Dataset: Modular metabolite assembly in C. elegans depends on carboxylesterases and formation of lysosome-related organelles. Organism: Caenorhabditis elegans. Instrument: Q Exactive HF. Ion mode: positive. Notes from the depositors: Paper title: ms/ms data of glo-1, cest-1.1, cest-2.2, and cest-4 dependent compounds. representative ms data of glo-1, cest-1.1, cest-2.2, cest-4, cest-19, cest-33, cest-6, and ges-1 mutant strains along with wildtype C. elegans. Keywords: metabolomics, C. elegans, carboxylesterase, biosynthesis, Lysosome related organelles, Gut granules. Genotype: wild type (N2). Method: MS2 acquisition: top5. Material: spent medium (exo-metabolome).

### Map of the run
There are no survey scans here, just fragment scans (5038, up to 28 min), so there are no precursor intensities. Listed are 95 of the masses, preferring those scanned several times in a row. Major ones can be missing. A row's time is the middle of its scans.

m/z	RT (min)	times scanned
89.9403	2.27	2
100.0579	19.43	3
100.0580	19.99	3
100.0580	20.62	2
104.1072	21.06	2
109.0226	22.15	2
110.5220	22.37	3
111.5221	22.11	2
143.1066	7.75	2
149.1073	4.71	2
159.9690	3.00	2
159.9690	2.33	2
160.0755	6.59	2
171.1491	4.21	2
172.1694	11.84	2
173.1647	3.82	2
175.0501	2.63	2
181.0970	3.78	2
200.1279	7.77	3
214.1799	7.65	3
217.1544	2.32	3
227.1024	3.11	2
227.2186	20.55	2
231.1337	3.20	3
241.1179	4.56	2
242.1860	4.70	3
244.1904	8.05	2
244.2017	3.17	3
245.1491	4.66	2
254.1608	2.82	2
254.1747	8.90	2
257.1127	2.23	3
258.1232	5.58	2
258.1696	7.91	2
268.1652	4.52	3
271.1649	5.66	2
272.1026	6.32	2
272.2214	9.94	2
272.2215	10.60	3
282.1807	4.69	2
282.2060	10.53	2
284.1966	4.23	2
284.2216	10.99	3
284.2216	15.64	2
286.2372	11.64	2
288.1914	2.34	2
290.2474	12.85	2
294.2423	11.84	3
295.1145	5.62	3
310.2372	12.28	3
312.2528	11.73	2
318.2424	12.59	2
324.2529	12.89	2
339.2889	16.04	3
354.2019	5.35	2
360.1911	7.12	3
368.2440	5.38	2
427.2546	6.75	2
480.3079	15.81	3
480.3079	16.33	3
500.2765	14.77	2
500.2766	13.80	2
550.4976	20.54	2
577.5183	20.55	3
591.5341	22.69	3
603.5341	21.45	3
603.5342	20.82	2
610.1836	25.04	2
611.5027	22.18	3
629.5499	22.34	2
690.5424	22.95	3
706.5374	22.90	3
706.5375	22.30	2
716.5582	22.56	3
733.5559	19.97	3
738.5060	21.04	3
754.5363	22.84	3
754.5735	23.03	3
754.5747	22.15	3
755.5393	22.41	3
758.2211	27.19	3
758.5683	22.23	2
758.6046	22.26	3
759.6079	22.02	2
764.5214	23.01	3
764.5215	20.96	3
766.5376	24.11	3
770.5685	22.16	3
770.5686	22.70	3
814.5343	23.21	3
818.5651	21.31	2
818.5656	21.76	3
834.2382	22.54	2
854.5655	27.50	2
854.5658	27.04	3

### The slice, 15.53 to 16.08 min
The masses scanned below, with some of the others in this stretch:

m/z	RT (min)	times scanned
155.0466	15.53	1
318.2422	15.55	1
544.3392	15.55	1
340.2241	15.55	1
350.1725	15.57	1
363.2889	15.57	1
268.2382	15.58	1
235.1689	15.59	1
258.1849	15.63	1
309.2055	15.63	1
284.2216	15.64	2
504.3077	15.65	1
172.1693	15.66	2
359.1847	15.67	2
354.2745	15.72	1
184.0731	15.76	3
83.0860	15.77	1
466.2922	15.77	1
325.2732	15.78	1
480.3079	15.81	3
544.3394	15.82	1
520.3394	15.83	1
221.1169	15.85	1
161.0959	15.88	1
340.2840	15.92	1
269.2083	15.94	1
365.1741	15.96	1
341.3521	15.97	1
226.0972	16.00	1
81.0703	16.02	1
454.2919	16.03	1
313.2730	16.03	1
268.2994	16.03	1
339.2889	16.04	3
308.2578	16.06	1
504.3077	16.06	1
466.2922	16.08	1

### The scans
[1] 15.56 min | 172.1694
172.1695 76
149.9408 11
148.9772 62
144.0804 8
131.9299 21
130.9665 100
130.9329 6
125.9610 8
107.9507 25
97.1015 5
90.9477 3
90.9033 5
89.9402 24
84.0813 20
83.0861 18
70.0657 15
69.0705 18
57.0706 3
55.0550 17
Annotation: C10H22NO+; most likely C10H21NO as [M+H]+. No structure assigned. Much of the strong signal is not assigned to this ion.

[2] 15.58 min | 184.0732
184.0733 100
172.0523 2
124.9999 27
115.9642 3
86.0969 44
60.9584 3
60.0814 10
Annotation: The ion is C5H15NO4P+. May be an in-source fragment. Estimated probability 1.00.
Peaks:
- 184.0733 = C5H15NO4P+ (precursor)
- 124.9999 = C2H6O4P+ (loss of C3H9N)
- 86.0969 = C5H12N+ (loss of H3PO4)
- 60.0814 = C3H10N+ (loss of C2H5O4P)

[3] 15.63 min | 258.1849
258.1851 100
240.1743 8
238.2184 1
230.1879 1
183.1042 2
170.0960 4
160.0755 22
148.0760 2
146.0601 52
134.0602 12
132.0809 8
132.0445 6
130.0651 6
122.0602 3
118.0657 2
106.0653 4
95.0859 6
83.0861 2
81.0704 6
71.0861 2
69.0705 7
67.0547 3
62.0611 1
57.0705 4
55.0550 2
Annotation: The ion is C17H24NO+. Estimated probability 0.96.
Chance of each structure for C17H25NO2 [M+H-H2O]+:
- 0.09 Citronellyl anthranilate, CC(C)=CCCC(C)CCOC(=O)c1ccccc1N
- 0.03 CCCCCC=CCCCNc1ccccc1C(=O)O (in silico)
- 0.88 none of these
Peaks:
- 258.1851 = C17H24NO+ (precursor)
- 170.0960 = C12H12N+ (loss of C5H12O)
- 160.0755 = C10H10NO+ (loss of C7H14)
- 146.0601 = C9H8NO+ (loss of C8H16)
- 134.0602 = C8H8NO+ (loss of C9H16)
- 132.0809 = C9H10N+ (loss of C8H14O)
- 132.0445 = C8H6NO+ (loss of C9H18)
- 130.0651 = C9H8N+ (loss of C8H16O)
- 122.0602 = C7H8NO+ (loss of C10H16)
- 118.0657 = C8H8N+ (loss of C9H16O)
- 106.0653 = C7H8N+ (loss of C10H16O)
- 95.0859 = C7H11+ (loss of C10H13NO)
- 81.0704 = C6H9+ (loss of C11H15NO)
- 69.0705 = C5H9+ (loss of C12H15NO)
- 67.0547 = C5H7+ (loss of C12H17NO)
- 57.0705 = C4H9+
- 55.0550 = C4H7+

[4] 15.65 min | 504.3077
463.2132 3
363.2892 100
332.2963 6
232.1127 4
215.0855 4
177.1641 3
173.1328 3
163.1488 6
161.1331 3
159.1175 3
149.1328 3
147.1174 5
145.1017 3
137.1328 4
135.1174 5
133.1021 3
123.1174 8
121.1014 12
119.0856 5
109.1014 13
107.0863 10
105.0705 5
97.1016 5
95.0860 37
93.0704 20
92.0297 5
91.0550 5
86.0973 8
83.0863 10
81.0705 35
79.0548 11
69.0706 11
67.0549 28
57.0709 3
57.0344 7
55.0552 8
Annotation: Fragments are those of a lysophosphatidylethanolamine. Mass fits LPE 20:3, C25H46NO7P, as [M+H]+. Double-bond position and branching are not determined.
Peaks:
- 363.2892 = C23H39O3+ (loss of C2H8NO4P)
- 332.2963 = C22H38NO+ (loss of C3H9O6P)
- 163.1488 = C12H19+
- 147.1174 = C11H15+
- 137.1328 = C10H17+
- 135.1174 = C10H15+
- 123.1174 = C9H15+
- 121.1014 = C9H13+
- 119.0856 = C9H11+
- 109.1014 = C8H13+
- 107.0863 = C8H11+
- 105.0705 = C8H9+
- 97.1016 = C7H13+
- 95.0860 = C7H11+
- 93.0704 = C7H9+
- 91.0550 = C7H7+
- 83.0863 = C6H11+
- 81.0705 = C6H9+
- 79.0548 = C6H7+
- 69.0706 = C5H9+
- 67.0549 = C5H7+
- 57.0344 = C3H5O+
- 55.0552 = C4H7+

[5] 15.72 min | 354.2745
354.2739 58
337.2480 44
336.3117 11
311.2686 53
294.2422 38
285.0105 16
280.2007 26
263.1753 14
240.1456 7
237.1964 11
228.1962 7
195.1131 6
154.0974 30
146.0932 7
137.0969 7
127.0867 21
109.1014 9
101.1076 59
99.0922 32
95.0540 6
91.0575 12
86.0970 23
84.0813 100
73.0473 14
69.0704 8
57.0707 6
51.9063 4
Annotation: Low-mass fragments fit 146.0932 C5H12N3O2+, 137.0969 C9H13O+, 127.0867 C6H11N2O+, 109.1014 C8H13+, 101.1076 C5H13N2+, 99.0922 C5H11N2+, 86.0970 C5H12N+, 84.0813 C5H10N+, 69.0704 C5H9+. Possible markers: 86.0970 (leucine or isoleucine immonium), 84.0813 (lysine or pipecolate immonium).

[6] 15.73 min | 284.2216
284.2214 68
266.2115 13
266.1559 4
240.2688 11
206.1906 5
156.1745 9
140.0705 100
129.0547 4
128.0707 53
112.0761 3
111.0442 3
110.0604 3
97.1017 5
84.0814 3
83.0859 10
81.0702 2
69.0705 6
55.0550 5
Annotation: The ion is C16H30NO3+. Estimated probability 1.00.
Peaks:
- 284.2214 = C16H30NO3+ (precursor)
- 266.2115 = C16H28NO2+ (loss of H2O)
- 206.1906 = C14H24N+ (loss of C2H6O3)
- 156.1745 = C10H22N+ (loss of C6H8O3)
- 140.0705 = C7H10NO2+ (loss of C9H20O)
- 128.0707 = C6H10NO2+ (loss of C10H20O)
- 97.1017 = C7H13+ (loss of C9H17NO3)
- 83.0859 = C6H11+
- 69.0705 = C5H9+
- 55.0550 = C4H7+

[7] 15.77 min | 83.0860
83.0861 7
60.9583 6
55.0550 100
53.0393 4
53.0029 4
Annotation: Ion formula probably C6H11+. Estimated probability 0.70.
Peaks:
- 83.0861 = C6H11+ (precursor)
- 55.0550 = C4H7+ (loss of C2H4)

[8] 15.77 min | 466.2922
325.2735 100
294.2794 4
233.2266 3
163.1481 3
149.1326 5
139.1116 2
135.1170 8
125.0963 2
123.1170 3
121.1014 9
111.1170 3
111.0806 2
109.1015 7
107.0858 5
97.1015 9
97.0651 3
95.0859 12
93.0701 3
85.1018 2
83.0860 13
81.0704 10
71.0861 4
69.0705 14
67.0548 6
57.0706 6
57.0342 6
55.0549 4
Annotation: Level 3: LPE 17:1 | C22H44NO7P | [M+H]+.
Peaks:
- 149.1326 = C11H17+
- 135.1170 = C10H15+
- 121.1014 = C9H13+
- 109.1015 = C8H13+
- 107.0858 = C8H11+
- 97.1015 = C7H13+
- 95.0859 = C7H11+
- 83.0860 = C6H11+
- 81.0704 = C6H9+
- 71.0861 = C5H11+
- 69.0705 = C5H9+
- 67.0548 = C5H7+
- 57.0706 = C4H9+
- 57.0342 = C3H5O+
- 55.0549 = C4H7+

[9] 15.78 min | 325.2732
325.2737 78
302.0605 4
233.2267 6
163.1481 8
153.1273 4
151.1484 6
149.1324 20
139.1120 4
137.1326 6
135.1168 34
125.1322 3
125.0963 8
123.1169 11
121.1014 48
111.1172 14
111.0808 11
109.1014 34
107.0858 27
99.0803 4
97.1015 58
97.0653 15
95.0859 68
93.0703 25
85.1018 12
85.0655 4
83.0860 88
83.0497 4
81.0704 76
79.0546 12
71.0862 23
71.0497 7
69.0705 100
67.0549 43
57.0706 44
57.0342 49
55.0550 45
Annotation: The ion is C20H37O3+. Estimated probability 1.00.
Peaks:
- 325.2737 = C20H37O3+ (precursor)
- 233.2267 = C17H29+ (loss of C3H8O3)
- 163.1481 = C12H19+ (loss of C8H18O3)
- 153.1273 = C10H17O+ (loss of C10H20O2)
- 151.1484 = C11H19+ (loss of C9H18O3)
- 149.1324 = C11H17+ (loss of C9H20O3)
- 139.1120 = C9H15O+ (loss of C11H22O2)
- 137.1326 = C10H17+ (loss of C10H20O3)
- 135.1168 = C10H15+ (loss of C10H22O3)
- 125.0963 = C8H13O+
- 123.1169 = C9H15+
- 121.1014 = C9H13+
- 111.1172 = C8H15+
- 111.0808 = C7H11O+
- 109.1014 = C8H13+
- 107.0858 = C8H11+
- 97.1015 = C7H13+
- 97.0653 = C6H9O+
- 95.0859 = C7H11+
- 93.0703 = C7H9+
- 85.1018 = C6H13+
- 85.0655 = C5H9O+
- 83.0860 = C6H11+
- 83.0497 = C5H7O+
- 81.0704 = C6H9+
- 79.0546 = C6H7+
- 71.0862 = C5H11+
- 71.0497 = C4H7O+
- 69.0705 = C5H9+
- 67.0549 = C5H7+
- 57.0706 = C4H9+
- 57.0342 = C3H5O+
- 55.0550 = C4H7+

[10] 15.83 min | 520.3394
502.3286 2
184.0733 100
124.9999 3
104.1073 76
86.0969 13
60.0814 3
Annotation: Lipid: LPC 18:2 (C26H50NO7P, [M+H]+).
Peaks:
- 184.0733 = C5H15NO4P+
- 104.1073 = C5H14NO+
- 86.0969 = C5H12N+

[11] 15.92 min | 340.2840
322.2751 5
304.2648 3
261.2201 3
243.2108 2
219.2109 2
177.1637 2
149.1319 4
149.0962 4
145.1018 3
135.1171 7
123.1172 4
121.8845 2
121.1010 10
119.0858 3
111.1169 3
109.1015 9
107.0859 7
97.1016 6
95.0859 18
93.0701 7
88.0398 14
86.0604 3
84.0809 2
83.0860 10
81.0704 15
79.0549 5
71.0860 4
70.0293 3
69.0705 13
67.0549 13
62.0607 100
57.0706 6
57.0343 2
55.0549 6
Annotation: Tentatively the lipid NAE 18:1;O2 (C20H39NO4, [M+H-H2O]+). Estimated probability 0.60.
Peaks:
- 322.2751 = C20H36NO2+ (loss of H2O)
- 149.0962 = C10H13O+
- 135.1171 = C10H15+
- 121.1010 = C9H13+
- 109.1015 = C8H13+
- 107.0859 = C8H11+
- 97.1016 = C7H13+
- 95.0859 = C7H11+
- 93.0701 = C7H9+
- 88.0398 = C3H6NO2+
- 83.0860 = C6H11+
- 81.0704 = C6H9+
- 79.0549 = C6H7+
- 69.0705 = C5H9+
- 67.0549 = C5H7+
- 62.0607 = C2H8NO+
- 57.0706 = C4H9+
- 55.0549 = C4H7+

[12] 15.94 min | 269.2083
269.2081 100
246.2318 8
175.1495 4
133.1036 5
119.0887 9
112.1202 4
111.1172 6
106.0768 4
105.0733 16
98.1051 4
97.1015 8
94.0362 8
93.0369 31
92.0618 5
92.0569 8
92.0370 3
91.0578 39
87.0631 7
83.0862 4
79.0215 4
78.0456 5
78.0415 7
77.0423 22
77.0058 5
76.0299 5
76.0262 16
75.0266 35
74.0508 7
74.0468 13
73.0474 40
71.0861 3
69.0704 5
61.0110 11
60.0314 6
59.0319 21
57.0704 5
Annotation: Low-mass fragments fit 71.0861 C5H11+, 69.0704 C5H9+, 57.0704 C4H9+.

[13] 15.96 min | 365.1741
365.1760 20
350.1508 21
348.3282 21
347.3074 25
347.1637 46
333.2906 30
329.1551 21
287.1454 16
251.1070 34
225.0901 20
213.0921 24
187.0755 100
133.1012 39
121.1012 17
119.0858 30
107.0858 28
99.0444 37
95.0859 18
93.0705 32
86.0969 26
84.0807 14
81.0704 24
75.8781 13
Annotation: Ranked ion formulas (unconfirmed): C15H29N2O6S+ 0.15. Precursor loses H2O to 347.1637, 2 H2O to 329.1551. Low-mass fragments fit 133.1012 C10H13+, 121.1012 C9H13+, 119.0858 C9H11+, 107.0858 C8H11+, 99.0444 C5H7O2+, 95.0859 C7H11+, 93.0705 C7H9+, 86.0969 C5H12N+, 84.0807 C5H10N+, 81.0704 C6H9+. Possible markers: 86.0969 (leucine or isoleucine immonium).

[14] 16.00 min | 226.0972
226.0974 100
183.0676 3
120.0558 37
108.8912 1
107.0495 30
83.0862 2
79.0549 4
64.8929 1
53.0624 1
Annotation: C13H11N3O, seen as [M+H]+; assigned to Drometrizole, Cc1ccc(O)c(-n2nc3ccccc3n2)c1. Estimated probability 0.95.
Chance of each structure for C13H11N3O [M+H]+:
- 0.95 Drometrizole, Cc1ccc(O)c(-n2nc3ccccc3n2)c1
- 0.05 none of these
Peaks:
- 226.0974 = C13H12N3O+ (precursor)
- 120.0558 = C6H6N3+ (loss of C7H6O)
- 107.0495 = C7H7O+ (loss of C6H5N3)
- 79.0549 = C6H7+ (loss of C7H5N3O)

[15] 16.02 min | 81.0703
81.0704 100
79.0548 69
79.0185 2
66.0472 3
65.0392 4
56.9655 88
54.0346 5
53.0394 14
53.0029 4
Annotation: Precursor loses C2H4 to 53.0394. Low-mass fragments fit 79.0548 C6H7+.

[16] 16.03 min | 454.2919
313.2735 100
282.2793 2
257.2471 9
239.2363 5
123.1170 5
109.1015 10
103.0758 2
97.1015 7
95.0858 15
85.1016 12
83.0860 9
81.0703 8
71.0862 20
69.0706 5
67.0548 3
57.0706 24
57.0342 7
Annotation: lysophosphatidylethanolamine; LPE 16:0; C21H44NO7P; [M+H]+.
Peaks:
- 123.1170 = C9H15+
- 109.1015 = C8H13+
- 97.1015 = C7H13+
- 95.0858 = C7H11+
- 85.1016 = C6H13+
- 83.0860 = C6H11+
- 81.0703 = C6H9+
- 71.0862 = C5H11+
- 69.0706 = C5H9+
- 57.0706 = C4H9+
- 57.0342 = C3H5O+

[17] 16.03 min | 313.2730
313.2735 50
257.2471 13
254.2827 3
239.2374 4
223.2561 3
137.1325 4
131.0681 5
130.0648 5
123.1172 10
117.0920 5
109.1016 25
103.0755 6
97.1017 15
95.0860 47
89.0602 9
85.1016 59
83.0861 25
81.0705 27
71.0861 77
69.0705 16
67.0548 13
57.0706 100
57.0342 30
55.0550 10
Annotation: The ion is C19H37O3+. May be an in-source fragment. Estimated probability 1.00.
Peaks:
- 313.2735 = C19H37O3+ (precursor)
- 137.1325 = C10H17+ (loss of C9H20O3)
- 123.1172 = C9H15+ (loss of C10H22O3)
- 117.0920 = C6H13O2+ (loss of C13H24O)
- 109.1016 = C8H13+
- 103.0755 = C5H11O2+
- 97.1017 = C7H13+
- 95.0860 = C7H11+
- 85.1016 = C6H13+
- 83.0861 = C6H11+
- 81.0705 = C6H9+
- 71.0861 = C5H11+
- 69.0705 = C5H9+
- 67.0548 = C5H7+
- 57.0706 = C4H9+
- 57.0342 = C3H5O+
- 55.0550 = C4H7+

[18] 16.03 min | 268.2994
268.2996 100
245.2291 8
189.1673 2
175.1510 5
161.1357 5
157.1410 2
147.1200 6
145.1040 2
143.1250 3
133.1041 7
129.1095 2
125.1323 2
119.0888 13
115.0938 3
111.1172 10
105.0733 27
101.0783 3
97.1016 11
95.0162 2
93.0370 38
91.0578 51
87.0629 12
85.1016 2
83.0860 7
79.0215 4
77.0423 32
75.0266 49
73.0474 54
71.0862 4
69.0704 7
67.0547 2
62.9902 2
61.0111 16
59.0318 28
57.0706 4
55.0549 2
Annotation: Ion formula probably C18H38N+. Much of the strong signal is not assigned to this ion.

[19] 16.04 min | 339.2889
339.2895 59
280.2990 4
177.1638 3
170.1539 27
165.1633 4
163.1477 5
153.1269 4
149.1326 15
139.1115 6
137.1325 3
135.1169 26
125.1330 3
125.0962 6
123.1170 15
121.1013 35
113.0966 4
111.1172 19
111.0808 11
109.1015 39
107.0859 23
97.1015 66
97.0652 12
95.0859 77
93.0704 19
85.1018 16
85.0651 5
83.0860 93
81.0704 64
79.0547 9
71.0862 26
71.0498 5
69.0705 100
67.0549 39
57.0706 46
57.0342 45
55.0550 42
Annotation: The ion is C21H39O3+. Estimated probability 1.00.
Peaks:
- 339.2895 = C21H39O3+ (precursor)
- 165.1633 = C12H21+ (loss of C9H18O3)
- 163.1477 = C12H19+ (loss of C9H20O3)
- 153.1269 = C10H17O+ (loss of C11H22O2)
- 149.1326 = C11H17+ (loss of C10H22O3)
- 139.1115 = C9H15O+
- 135.1169 = C10H15+
- 125.0962 = C8H13O+
- 123.1170 = C9H15+
- 121.1013 = C9H13+
- 111.1172 = C8H15+
- 111.0808 = C7H11O+
- 109.1015 = C8H13+
- 107.0859 = C8H11+
- 97.1015 = C7H13+
- 97.0652 = C6H9O+
- 95.0859 = C7H11+
- 93.0704 = C7H9+
- 85.1018 = C6H13+
- 85.0651 = C5H9O+
- 83.0860 = C6H11+
- 81.0704 = C6H9+
- 79.0547 = C6H7+
- 71.0862 = C5H11+
- 71.0498 = C4H7O+
- 69.0705 = C5H9+
- 67.0549 = C5H7+
- 57.0706 = C4H9+
- 57.0342 = C3H5O+
- 55.0550 = C4H7+

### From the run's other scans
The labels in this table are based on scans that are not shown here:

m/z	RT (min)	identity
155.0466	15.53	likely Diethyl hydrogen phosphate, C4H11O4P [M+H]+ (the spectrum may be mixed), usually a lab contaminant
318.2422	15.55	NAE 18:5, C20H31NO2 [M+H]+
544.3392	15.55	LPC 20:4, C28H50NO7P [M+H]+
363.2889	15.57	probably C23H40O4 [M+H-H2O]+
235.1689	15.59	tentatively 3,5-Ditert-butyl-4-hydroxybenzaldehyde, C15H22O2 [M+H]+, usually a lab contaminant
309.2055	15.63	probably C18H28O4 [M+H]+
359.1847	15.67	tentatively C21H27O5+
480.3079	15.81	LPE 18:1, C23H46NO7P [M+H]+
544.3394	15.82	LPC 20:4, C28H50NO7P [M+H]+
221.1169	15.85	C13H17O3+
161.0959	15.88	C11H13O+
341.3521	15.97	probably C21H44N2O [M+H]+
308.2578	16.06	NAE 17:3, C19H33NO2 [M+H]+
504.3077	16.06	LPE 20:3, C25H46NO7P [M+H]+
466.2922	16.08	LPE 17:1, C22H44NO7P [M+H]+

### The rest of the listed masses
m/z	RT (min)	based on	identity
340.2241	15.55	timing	probably [M+Na]+ of the molecule that gives 318.2422 (NAE 18:5)
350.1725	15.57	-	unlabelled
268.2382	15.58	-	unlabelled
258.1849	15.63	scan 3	C17H24NO+
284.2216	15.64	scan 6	C16H30NO3+
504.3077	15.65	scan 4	LPE 20:3, C25H46NO7P [M+H]+
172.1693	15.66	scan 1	probably C10H21NO [M+H]+ (the spectrum may be mixed)
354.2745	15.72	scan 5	unlabelled
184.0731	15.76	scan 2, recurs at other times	C5H15NO4P+ (perhaps background, or a peak's tail)
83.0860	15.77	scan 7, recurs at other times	tentatively C6H11+ (perhaps background, or a peak's tail)
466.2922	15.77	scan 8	LPE 17:1, C22H44NO7P [M+H]+
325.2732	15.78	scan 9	C20H37O3+
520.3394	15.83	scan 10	LPC 18:2, C26H50NO7P [M+H]+
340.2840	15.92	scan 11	tentatively NAE 18:1;O2, C20H39NO4 [M+H-H2O]+
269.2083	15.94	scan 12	unlabelled
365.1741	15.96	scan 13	unlabelled
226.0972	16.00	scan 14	Drometrizole, C13H11N3O [M+H]+, usually a lab contaminant
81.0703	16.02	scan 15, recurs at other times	unlabelled (perhaps background, or a peak's tail)
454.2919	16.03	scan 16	LPE 16:0, C21H44NO7P [M+H]+
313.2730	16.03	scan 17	C19H37O3+
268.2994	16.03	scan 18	tentatively C18H38N+ (the spectrum may be mixed)
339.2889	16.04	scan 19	C21H39O3+

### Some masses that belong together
- At 15.55 min, 2 masses probably come from one molecule, NAE 18:5 (C20H31NO2): 318.2422 [M+H]+ and 340.2241 [M+Na]+.